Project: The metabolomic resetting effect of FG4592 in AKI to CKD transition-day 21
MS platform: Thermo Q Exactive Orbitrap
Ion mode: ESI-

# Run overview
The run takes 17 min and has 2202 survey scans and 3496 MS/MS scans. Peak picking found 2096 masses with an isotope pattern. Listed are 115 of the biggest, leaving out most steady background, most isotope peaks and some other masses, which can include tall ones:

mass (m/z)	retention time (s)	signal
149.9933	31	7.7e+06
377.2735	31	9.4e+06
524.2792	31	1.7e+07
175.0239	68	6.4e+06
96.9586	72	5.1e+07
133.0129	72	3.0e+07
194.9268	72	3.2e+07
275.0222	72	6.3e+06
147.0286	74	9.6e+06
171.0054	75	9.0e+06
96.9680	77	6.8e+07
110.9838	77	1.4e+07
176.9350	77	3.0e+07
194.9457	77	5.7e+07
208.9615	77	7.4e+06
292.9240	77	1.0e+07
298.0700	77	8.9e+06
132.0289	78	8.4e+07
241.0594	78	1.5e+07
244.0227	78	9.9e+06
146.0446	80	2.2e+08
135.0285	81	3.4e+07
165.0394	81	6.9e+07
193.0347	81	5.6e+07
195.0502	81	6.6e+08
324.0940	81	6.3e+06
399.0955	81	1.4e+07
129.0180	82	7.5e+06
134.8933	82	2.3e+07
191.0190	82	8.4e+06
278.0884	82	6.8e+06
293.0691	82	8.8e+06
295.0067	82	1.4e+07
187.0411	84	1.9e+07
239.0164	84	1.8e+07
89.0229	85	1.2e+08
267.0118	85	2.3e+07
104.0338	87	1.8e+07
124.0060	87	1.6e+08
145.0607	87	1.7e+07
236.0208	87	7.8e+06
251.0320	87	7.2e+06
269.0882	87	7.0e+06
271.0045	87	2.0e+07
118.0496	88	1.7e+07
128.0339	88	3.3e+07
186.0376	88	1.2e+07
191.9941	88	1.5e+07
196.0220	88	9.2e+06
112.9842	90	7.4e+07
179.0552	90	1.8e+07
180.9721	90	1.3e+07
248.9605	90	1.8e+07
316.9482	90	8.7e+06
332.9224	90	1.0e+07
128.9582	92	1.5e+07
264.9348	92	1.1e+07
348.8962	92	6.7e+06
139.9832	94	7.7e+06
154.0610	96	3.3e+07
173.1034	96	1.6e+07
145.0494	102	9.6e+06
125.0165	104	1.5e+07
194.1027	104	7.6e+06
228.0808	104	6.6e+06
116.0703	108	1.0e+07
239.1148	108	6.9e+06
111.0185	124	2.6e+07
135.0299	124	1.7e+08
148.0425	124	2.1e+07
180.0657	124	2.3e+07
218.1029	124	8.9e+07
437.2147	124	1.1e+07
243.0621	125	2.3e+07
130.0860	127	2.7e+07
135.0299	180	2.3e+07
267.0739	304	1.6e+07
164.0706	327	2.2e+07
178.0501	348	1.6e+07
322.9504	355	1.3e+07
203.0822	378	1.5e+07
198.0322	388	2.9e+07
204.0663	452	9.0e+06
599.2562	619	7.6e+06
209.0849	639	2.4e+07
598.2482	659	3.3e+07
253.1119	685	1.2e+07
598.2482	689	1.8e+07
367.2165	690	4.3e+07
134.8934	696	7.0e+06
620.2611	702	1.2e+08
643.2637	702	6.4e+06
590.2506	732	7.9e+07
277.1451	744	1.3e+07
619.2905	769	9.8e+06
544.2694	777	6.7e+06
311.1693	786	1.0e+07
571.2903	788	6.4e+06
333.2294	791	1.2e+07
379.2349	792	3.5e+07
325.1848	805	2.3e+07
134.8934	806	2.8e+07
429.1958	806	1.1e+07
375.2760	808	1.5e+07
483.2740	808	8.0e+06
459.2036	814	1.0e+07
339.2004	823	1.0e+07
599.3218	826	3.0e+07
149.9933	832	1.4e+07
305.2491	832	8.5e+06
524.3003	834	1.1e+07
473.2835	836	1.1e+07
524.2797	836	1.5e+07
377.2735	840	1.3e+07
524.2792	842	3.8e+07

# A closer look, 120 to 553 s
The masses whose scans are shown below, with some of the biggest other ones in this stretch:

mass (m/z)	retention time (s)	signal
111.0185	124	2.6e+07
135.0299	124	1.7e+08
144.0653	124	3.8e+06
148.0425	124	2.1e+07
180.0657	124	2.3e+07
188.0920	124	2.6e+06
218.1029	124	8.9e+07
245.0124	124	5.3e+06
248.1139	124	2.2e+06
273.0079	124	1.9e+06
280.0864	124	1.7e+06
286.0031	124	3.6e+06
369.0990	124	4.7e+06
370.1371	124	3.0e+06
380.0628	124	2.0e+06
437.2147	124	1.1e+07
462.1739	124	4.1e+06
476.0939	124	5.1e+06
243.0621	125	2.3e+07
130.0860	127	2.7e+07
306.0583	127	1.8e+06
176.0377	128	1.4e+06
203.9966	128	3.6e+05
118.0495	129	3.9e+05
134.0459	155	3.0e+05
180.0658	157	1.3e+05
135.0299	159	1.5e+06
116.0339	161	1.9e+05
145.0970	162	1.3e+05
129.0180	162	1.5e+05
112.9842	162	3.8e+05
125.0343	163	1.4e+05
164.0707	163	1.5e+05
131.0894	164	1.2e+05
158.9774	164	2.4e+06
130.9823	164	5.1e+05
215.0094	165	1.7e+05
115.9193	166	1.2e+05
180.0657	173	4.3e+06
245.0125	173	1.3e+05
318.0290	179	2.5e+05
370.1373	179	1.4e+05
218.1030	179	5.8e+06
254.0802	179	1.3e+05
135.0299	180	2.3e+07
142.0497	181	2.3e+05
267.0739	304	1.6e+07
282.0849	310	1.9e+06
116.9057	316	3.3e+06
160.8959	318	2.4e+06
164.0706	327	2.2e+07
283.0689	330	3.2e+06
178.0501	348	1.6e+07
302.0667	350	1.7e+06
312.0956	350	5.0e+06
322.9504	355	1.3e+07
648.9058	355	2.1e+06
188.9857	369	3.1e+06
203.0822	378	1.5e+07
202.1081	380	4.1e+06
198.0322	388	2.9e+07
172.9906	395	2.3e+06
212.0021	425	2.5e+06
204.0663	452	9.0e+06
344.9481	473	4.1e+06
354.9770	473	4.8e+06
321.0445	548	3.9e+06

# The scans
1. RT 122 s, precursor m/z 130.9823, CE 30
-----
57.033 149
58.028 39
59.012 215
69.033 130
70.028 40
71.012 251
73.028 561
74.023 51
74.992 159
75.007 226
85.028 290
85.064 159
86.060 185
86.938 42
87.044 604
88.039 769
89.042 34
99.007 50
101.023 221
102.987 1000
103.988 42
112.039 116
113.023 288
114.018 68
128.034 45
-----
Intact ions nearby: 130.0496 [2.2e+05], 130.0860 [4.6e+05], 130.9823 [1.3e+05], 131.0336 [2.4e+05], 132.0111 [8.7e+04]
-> Losses from the precursor: CO to 102.987. No formula scored well. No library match. The spectrum may be mixed.

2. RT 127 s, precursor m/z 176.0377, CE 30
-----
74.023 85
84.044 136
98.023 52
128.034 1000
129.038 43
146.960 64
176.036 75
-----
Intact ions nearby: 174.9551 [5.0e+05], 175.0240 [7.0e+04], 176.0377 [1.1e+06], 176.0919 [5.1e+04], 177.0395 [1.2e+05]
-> C6H10NO3S-; most likely C6H11NO3S as [M-H]-. No structure assigned. Class: Carboxylic acids and derivatives.
Structure candidates for C6H11NO3S [M-H]-, most likely first:
- 19% 2-(3-methylsulfanylpropanoylamino)acetic acid, CSCCC(=O)NCC(=O)O (in silico)
- 9% N-formyl-l-methionine, CSCCC(NC=O)C(=O)O
- 72% none of these
Fragment ions:
- 74.023: C2H4NO2-
- 84.044: C4H6NO- (C2H4O2S lost)
- 98.023: C4H4NO2- (C2H6OS lost)
- 128.034: C5H6NO3- (CH4S lost)
- 176.036: C6H10NO3S- precursor

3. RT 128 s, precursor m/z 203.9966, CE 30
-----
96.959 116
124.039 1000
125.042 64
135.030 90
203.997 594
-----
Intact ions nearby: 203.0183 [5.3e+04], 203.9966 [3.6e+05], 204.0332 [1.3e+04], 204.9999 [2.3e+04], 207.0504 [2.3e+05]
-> C6H6NO5S-; most likely C6H7NO5S as [M-H]-. No structure assigned. Class: Organic sulfuric acids and derivatives.
Structure candidates for C6H7NO5S [M-H]-, most likely first:
- 13% (3-amino-5-hydroxyphenyl) hydrogen sulfate, Nc1cc(O)cc(OS(=O)(=O)O)c1
- 10% (5-amino-2-hydroxyphenyl) hydrogen sulfate, Nc1ccc(O)c(OS(=O)(=O)O)c1
- 6% (2-amino-3-hydroxyphenyl) hydrogen sulfate, Nc1c(O)cccc1OS(=O)(=O)O
- 71% none of these
Fragment ions:
- 96.959: HO4S-
- 124.039: C6H6NO2- (SO3 lost)
- 203.997: C6H6NO5S- precursor

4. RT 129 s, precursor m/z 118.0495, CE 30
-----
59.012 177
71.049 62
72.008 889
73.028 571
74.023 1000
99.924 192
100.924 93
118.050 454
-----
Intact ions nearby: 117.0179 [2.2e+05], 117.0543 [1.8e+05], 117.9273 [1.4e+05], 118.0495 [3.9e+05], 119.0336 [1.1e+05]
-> C4H8NO3-; most likely C4H9NO3 as [M-H]-. No structure assigned.
Structure candidates for C4H9NO3 [M-H]-, most likely first:
- 45% threonine, CC(O)C(N)C(=O)O
- 15% O-methylserine, COCC(N)C(=O)O
- 3% 1-nitrosobutane-2,3-diol, CC(O)C(O)CN=O
- 37% none of these
Fragment ions:
- 59.012: C2H3O2- (C2H5NO lost)
- 72.008: C2H2NO2- (C2H6O lost)
- 73.028: C3H5O2- (CH3NO lost)
- 74.023: C2H4NO2- (C2H4O lost)
- 118.050: C4H8NO3- precursor

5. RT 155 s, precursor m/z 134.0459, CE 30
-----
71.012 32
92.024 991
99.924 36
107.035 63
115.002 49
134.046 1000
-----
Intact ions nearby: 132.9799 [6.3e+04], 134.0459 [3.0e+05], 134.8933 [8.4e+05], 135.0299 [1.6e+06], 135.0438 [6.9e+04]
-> The ion is C5H4N5-.
Fragment ions:
- 92.024: C4H2N3- (CH2N2 lost)
- 107.035: C4H3N4- (HCN lost)
- 134.046: C5H4N5- precursor

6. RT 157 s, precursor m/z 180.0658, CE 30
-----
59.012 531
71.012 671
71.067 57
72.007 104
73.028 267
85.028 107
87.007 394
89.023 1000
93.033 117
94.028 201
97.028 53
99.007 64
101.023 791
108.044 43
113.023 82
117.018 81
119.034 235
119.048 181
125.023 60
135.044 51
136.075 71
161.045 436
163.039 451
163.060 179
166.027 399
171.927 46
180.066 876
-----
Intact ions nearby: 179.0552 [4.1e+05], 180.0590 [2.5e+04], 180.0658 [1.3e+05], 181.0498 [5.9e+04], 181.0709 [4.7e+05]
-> Losses from the precursor: NH3 to 163.039. Small ions: 87.007 C3H3O3-, 73.028 C3H5O2-, 72.007 C2H2NO2-, 71.012 C3H3O2-, 59.012 C2H3O2-. No formula scored well. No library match.

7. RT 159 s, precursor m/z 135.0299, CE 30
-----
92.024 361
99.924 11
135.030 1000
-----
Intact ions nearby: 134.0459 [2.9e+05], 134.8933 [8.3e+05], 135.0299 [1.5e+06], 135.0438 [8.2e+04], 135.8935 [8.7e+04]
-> The ion is C5H3N4O-.
Fragment ions:
- 92.024: C4H2N3- (HNCO lost)
- 135.030: C5H3N4O- precursor

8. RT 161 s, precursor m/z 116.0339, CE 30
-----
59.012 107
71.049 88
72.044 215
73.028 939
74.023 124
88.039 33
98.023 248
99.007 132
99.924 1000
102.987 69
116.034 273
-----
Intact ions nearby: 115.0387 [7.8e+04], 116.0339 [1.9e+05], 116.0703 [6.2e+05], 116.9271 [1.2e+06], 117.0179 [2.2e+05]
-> C4H6NO3-; most likely C4H7NO3 as [M-H]-. No structure assigned. The spectrum may be mixed.
Structure candidates for C4H7NO3 [M-H]-, most likely first:
- 30% Succinamic acid, NC(=O)CCC(=O)O
- 5% 3-amino-2-methyl-3-oxopropanoic acid, CC(C(N)=O)C(=O)O
- 65% none of these
Fragment ions:
- 59.012: C2H3O2- (C2H3NO lost)
- 72.044: C3H6NO- (CO2 lost)
- 73.028: C3H5O2- (HNCO lost)
- 74.023: C2H4NO2- (C2H2O lost)
- 98.023: C4H4NO2- (H2O lost)
- 99.007: C4H3O3- (NH3 lost)
- 116.034: C4H6NO3- precursor

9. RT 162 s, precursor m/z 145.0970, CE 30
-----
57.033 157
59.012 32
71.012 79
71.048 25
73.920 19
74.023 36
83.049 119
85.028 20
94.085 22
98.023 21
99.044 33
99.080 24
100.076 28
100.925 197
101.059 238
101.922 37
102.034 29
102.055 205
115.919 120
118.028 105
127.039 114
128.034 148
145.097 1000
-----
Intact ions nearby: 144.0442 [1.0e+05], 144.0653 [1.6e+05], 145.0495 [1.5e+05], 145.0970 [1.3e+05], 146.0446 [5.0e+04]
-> C6H13N2O2-; most likely C6H14N2O2 as [M-H]-. No structure assigned. A better scan would help confirm this. The spectrum may be mixed.
Fragment ions:
- 57.033: C3H5O- (C3H8N2O lost)
- 59.012: C2H3O2- (C4H10N2 lost)
- 71.012: C3H3O2- (C3H10N2 lost)
- 71.048: C4H7O- (C2H6N2O lost)
- 74.023: C2H4NO2- (C4H9N lost)
- 83.049: C5H7O- (CH6N2O lost)
- 85.028: C4H5O2- (C2H8N2 lost)
- 99.044: C5H7O2- (CH6N2 lost)
- 100.076: C5H10NO- (CH3NO lost)
- 101.059: C5H9O2- (CH4N2 lost)
- 102.055: C4H8NO2- (C2H5N lost)
- 145.097: C6H13N2O2- precursor

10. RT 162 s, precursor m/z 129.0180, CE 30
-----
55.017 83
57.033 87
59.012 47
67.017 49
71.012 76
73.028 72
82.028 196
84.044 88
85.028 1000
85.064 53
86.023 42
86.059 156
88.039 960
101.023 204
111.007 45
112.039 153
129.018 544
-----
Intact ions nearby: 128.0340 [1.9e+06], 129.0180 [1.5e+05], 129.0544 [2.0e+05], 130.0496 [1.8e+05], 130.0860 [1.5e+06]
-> The ion is C5H5O4-. The spectrum may be mixed.

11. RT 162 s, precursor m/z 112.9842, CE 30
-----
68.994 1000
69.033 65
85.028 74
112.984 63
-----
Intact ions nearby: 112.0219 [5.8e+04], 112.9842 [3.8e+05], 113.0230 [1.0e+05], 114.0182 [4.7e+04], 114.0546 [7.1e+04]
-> Likely Trifluoroacetic acid, O=C(O)C(F)(F)F (C2HF3O2, [M-H]-). Class: Carboxylic acids and derivatives.
Structure candidates for C2HF3O2 [M-H]-, most likely first:
- 82% Trifluoroacetic acid, O=C(O)C(F)(F)F
- 18% none of these
Fragment ions:
- 68.994: CF3- (CO2 lost)
- 112.984: C2F3O2- precursor

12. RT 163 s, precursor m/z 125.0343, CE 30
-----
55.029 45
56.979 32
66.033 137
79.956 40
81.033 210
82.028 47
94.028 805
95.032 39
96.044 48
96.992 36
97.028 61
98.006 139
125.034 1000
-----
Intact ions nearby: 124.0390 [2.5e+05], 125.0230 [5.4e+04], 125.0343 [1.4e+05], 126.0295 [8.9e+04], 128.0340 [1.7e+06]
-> C5H5N2O2-; most likely C5H6N2O2 as [M-H]-. No structure assigned.

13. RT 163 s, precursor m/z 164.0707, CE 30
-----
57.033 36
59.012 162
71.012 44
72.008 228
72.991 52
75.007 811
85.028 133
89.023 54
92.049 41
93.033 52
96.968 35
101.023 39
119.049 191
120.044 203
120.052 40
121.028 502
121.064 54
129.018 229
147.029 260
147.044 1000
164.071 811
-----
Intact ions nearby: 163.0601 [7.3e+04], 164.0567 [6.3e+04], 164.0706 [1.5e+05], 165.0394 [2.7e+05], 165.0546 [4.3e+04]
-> [M-H]- of C9H11NO2; probably Phenylalanine, NC(Cc1ccccc1)C(=O)O or a near isomer. Class: Carboxylic acids and derivatives.
Structure candidates for C9H11NO2 [M-H]-, most likely first:
- 48% Phenylalanine, NC(Cc1ccccc1)C(=O)O
- 52% none of these
Fragment ions:
- 59.012: C2H3O2-
- 71.012: C3H3O2- (C6H7N lost)
- 72.008: C2H2NO2- (C7H8 lost)
- 85.028: C4H5O2- (C5H5N lost)
- 92.049: C6H6N- (C3H4O2 lost)
- 93.033: C6H5O- (C3H5NO lost)
- 119.049: C8H7O- (CH3NO lost)
- 120.044: C7H6NO- (C2H4O lost)
- 121.028: C7H5O2- (C2H5N lost)
- 121.064: C8H9O- (HNCO lost)
- 147.044: C9H7O2- (NH3 lost)
- 164.071: C9H10NO2- precursor

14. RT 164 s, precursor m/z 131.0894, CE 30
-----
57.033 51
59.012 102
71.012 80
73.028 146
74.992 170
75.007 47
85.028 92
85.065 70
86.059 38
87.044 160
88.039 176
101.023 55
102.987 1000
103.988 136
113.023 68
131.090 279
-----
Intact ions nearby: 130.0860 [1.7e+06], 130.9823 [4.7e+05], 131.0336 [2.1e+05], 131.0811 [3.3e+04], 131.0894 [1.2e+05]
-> No formula scored well. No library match. The spectrum may be mixed.

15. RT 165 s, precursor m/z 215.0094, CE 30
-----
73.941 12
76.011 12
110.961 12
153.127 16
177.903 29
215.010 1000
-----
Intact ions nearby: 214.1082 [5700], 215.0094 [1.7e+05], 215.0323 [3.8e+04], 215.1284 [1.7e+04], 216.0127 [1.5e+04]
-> Likely inorganic or metal-containing ion.

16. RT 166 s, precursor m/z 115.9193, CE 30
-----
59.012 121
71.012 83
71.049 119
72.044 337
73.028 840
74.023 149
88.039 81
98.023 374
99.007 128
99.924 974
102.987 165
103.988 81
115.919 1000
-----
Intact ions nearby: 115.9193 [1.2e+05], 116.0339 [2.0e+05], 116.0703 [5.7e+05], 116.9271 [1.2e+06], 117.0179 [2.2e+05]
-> No formula scored well. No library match. The spectrum may be mixed.

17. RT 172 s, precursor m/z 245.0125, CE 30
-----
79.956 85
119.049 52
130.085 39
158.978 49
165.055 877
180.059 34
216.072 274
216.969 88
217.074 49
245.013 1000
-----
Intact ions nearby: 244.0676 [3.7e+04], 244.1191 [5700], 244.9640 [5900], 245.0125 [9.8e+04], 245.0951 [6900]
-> C9H9O6S-; most likely C9H10O6S as [M-H]-. No structure assigned. Class: Phenylpropanoic acids.
Structure candidates for C9H10O6S [M-H]-, most likely first:
- 7% 3-[4-(sulfooxy)phenyl]propanoic acid, O=C(O)CCc1ccc(OS(=O)(=O)O)cc1
- 4% 3-(3-Hydroxyphenyl)propionic acid sulfate, O=C(O)CCc1cccc(OS(=O)(=O)O)c1
- 89% none of these
Fragment ions:
- 119.049: C8H7O-
- 165.055: C9H9O3- (SO3 lost)

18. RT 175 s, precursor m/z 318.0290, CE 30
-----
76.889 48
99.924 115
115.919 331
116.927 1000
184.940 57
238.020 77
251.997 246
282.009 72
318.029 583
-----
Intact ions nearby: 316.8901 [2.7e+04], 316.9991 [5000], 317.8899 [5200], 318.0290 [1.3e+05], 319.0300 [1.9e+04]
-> Likely inorganic or metal-containing ion.

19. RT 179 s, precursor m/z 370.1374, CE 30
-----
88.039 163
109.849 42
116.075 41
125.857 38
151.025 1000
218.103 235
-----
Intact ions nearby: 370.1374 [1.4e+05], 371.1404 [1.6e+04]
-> Small ions: 88.039 C3H6NO2-. Formula candidates: C12H25N3O8P-, score 0.20. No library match.

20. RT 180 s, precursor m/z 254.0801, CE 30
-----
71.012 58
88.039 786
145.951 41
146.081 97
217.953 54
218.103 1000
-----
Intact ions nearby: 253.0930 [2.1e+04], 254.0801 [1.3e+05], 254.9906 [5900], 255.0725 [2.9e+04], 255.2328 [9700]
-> Tentatively pantothenic acid, CC(C)(CO)C(O)C(=O)NCCC(=O)O (C9H17NO5, [M+Cl]-). Class: Organooxygen compounds.
Structure candidates for C9H17NO5 [M+Cl]-, most likely first:
- 64% pantothenic acid, CC(C)(CO)C(O)C(=O)NCCC(=O)O
- 36% none of these
Fragment ions:
- 71.012: C3H3O2-
- 88.039: C3H6NO2-
- 146.081: C6H12NO3-
- 218.103: C9H16NO5- (HCl lost)

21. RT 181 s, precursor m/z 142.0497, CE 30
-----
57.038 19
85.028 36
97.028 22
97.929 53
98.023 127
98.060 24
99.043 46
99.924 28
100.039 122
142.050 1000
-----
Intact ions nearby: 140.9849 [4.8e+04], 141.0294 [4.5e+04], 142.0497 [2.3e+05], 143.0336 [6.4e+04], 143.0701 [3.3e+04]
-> The ion is C6H8NO3-.
Fragment ions:
- 85.028: C4H5O2- (C2H3NO lost)
- 97.028: C5H5O2- (CH3NO lost)
- 98.023: C4H4NO2- (C2H4O lost)
- 98.060: C5H8NO- (CO2 lost)
- 99.043: C5H7O2- (HNCO lost)
- 100.039: C4H6NO2- (C2H2O lost)
- 142.050: C6H8NO3- precursor

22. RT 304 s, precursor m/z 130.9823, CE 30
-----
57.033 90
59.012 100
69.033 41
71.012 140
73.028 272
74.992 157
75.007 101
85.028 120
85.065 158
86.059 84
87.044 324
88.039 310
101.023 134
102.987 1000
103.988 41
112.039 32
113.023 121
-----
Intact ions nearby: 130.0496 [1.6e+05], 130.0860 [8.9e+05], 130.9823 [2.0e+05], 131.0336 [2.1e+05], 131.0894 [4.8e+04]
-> Losses from the precursor: CO to 102.987. No formula scored well. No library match. The spectrum may be mixed.

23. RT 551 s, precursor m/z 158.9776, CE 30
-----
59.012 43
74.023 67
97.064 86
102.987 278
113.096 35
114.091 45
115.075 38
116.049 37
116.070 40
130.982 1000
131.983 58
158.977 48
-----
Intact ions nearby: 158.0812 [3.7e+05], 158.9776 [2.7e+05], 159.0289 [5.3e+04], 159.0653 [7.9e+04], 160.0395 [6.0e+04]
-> Likely magnesium adduct ion: MgC3H3O6-. A better scan would help confirm this.

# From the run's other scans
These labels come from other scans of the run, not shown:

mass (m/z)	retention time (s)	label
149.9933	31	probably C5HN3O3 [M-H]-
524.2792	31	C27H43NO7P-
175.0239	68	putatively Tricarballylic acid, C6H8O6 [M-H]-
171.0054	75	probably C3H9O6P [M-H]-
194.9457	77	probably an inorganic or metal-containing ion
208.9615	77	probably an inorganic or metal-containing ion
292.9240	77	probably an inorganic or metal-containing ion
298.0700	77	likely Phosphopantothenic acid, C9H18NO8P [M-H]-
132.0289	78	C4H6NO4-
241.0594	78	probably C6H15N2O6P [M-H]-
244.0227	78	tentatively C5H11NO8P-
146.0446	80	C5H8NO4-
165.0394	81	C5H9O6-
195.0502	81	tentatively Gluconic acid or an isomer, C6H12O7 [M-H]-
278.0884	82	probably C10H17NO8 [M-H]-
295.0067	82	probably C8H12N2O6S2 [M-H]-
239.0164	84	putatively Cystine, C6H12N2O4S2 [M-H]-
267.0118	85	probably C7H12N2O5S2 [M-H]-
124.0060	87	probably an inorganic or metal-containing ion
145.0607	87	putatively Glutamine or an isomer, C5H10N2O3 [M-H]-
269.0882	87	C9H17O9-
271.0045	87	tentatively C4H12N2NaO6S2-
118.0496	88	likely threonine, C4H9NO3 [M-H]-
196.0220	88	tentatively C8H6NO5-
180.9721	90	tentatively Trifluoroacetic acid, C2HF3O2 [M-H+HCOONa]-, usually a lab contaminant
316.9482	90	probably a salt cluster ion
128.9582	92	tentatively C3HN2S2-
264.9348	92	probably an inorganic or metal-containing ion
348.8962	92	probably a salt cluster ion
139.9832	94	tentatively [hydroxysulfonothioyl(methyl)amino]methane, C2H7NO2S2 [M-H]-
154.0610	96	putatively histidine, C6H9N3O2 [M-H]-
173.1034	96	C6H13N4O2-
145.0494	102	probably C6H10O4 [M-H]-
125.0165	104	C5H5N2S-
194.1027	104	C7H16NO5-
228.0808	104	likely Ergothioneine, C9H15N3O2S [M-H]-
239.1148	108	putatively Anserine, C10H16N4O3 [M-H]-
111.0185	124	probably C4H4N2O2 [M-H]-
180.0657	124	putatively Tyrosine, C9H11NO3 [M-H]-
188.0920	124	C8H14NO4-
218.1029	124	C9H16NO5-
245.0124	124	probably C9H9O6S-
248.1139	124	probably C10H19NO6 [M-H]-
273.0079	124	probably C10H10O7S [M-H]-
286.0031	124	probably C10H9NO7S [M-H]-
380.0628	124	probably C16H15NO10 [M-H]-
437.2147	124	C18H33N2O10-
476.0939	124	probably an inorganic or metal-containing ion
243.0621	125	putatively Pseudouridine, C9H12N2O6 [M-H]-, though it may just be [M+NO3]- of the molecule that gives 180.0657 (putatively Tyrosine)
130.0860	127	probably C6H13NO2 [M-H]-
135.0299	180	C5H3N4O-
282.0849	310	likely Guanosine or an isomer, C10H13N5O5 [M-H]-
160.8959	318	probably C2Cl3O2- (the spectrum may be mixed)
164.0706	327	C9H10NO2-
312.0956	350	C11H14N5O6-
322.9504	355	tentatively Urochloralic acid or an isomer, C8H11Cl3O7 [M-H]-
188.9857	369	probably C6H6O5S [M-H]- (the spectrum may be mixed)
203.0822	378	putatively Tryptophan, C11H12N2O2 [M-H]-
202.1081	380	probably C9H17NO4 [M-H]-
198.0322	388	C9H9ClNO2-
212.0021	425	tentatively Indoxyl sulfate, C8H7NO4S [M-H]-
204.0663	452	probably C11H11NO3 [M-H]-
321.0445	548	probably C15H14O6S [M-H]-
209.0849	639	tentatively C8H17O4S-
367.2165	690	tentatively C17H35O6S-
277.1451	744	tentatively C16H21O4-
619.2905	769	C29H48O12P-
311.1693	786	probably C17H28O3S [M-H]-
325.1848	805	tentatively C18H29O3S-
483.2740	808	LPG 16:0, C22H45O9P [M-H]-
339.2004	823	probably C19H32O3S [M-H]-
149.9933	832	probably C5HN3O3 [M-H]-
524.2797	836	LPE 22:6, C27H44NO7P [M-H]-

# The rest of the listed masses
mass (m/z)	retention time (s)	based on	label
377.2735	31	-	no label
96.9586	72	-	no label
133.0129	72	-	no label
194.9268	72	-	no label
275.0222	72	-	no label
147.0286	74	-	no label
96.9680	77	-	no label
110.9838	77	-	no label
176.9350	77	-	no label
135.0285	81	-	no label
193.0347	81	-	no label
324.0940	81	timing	probably [M+HCOO]- of the molecule that gives 278.0884 (C10H17NO8)
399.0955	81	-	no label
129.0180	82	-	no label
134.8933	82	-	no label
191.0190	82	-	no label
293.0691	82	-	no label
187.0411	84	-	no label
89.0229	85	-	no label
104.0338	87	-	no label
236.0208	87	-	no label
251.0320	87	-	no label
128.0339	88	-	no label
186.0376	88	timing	probably [M-H+HCOONa]- of the molecule that gives 118.0496 (likely threonine)
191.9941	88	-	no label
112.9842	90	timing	probably [M-H]- of the molecule that gives 180.9721 (tentatively Trifluoroacetic acid), usually a lab contaminant
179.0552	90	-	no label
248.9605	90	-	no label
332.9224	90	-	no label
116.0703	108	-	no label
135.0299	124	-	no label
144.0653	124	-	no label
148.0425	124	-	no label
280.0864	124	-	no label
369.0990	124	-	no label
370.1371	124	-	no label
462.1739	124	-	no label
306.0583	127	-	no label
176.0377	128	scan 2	probably C6H11NO3S [M-H]-
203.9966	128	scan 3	probably C6H7NO5S [M-H]-
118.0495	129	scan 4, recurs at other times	probably C4H9NO3 [M-H]- (perhaps background, or a peak's tail)
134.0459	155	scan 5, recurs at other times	C5H4N5- (perhaps background, or a peak's tail)
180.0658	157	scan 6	no label
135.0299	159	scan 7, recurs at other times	C5H3N4O- (perhaps background, or a peak's tail)
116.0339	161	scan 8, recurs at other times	probably C4H7NO3 [M-H]- (the spectrum may be mixed) (perhaps background, or a peak's tail)
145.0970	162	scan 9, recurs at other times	probably C6H14N2O2 [M-H]- (the spectrum may be mixed) (perhaps background, or a peak's tail)
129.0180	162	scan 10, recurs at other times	probably C5H5O4- (the spectrum may be mixed) (perhaps background, or a peak's tail)
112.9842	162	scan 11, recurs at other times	likely Trifluoroacetic acid, C2HF3O2 [M-H]-, usually a lab contaminant (perhaps background, or a peak's tail)
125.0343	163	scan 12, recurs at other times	probably C5H6N2O2 [M-H]- (perhaps background, or a peak's tail)
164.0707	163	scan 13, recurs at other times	likely Phenylalanine or an isomer, C9H11NO2 [M-H]- (perhaps background, or a peak's tail)
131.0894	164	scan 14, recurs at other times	no label (perhaps background, or a peak's tail)
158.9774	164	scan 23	probably a magnesium adduct ion
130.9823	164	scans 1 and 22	no label
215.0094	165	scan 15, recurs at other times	probably an inorganic or metal-containing ion (perhaps background, or a peak's tail)
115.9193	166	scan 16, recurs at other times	no label (perhaps background, or a peak's tail)
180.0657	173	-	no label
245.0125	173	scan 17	probably C9H10O6S [M-H]-
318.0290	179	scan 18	probably an inorganic or metal-containing ion
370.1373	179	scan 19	no label
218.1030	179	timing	probably [M-H]- of the molecule that gives 254.0802 (tentatively pantothenic acid)
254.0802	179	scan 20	tentatively pantothenic acid, C9H17NO5 [M+Cl]-
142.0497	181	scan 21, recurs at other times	C6H8NO3- (perhaps background, or a peak's tail)
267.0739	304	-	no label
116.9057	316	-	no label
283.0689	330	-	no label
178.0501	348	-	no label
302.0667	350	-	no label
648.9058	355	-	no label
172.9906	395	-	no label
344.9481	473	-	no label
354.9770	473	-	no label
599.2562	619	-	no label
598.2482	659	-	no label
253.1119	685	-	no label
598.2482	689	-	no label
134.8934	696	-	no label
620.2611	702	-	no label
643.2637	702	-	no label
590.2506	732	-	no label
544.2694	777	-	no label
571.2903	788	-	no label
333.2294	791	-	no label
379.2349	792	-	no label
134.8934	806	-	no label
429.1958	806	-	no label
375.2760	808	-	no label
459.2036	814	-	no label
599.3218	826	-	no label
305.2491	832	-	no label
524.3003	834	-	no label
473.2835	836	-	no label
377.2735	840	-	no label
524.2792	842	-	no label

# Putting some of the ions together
- At 82 s, 2 masses probably come from one molecule, C10H17NO8: 278.0884 [M-H]- and 324.0940 [M+HCOO]-.
- At 88 s, 2 masses probably come from one molecule, likely threonine (C4H9NO3): 118.0496 [M-H]- and 186.0376 [M-H+HCOONa]-.
- At 90 s, 2 masses probably come from one molecule, tentatively Trifluoroacetic acid (C2HF3O2), usually a lab contaminant: 180.9721 [M-H+HCOONa]- and 112.9842 [M-H]-.
- At 179 s, 2 masses probably come from one molecule, tentatively pantothenic acid (C9H17NO5): 254.0802 [M+Cl]- and 218.1030 [M-H]-.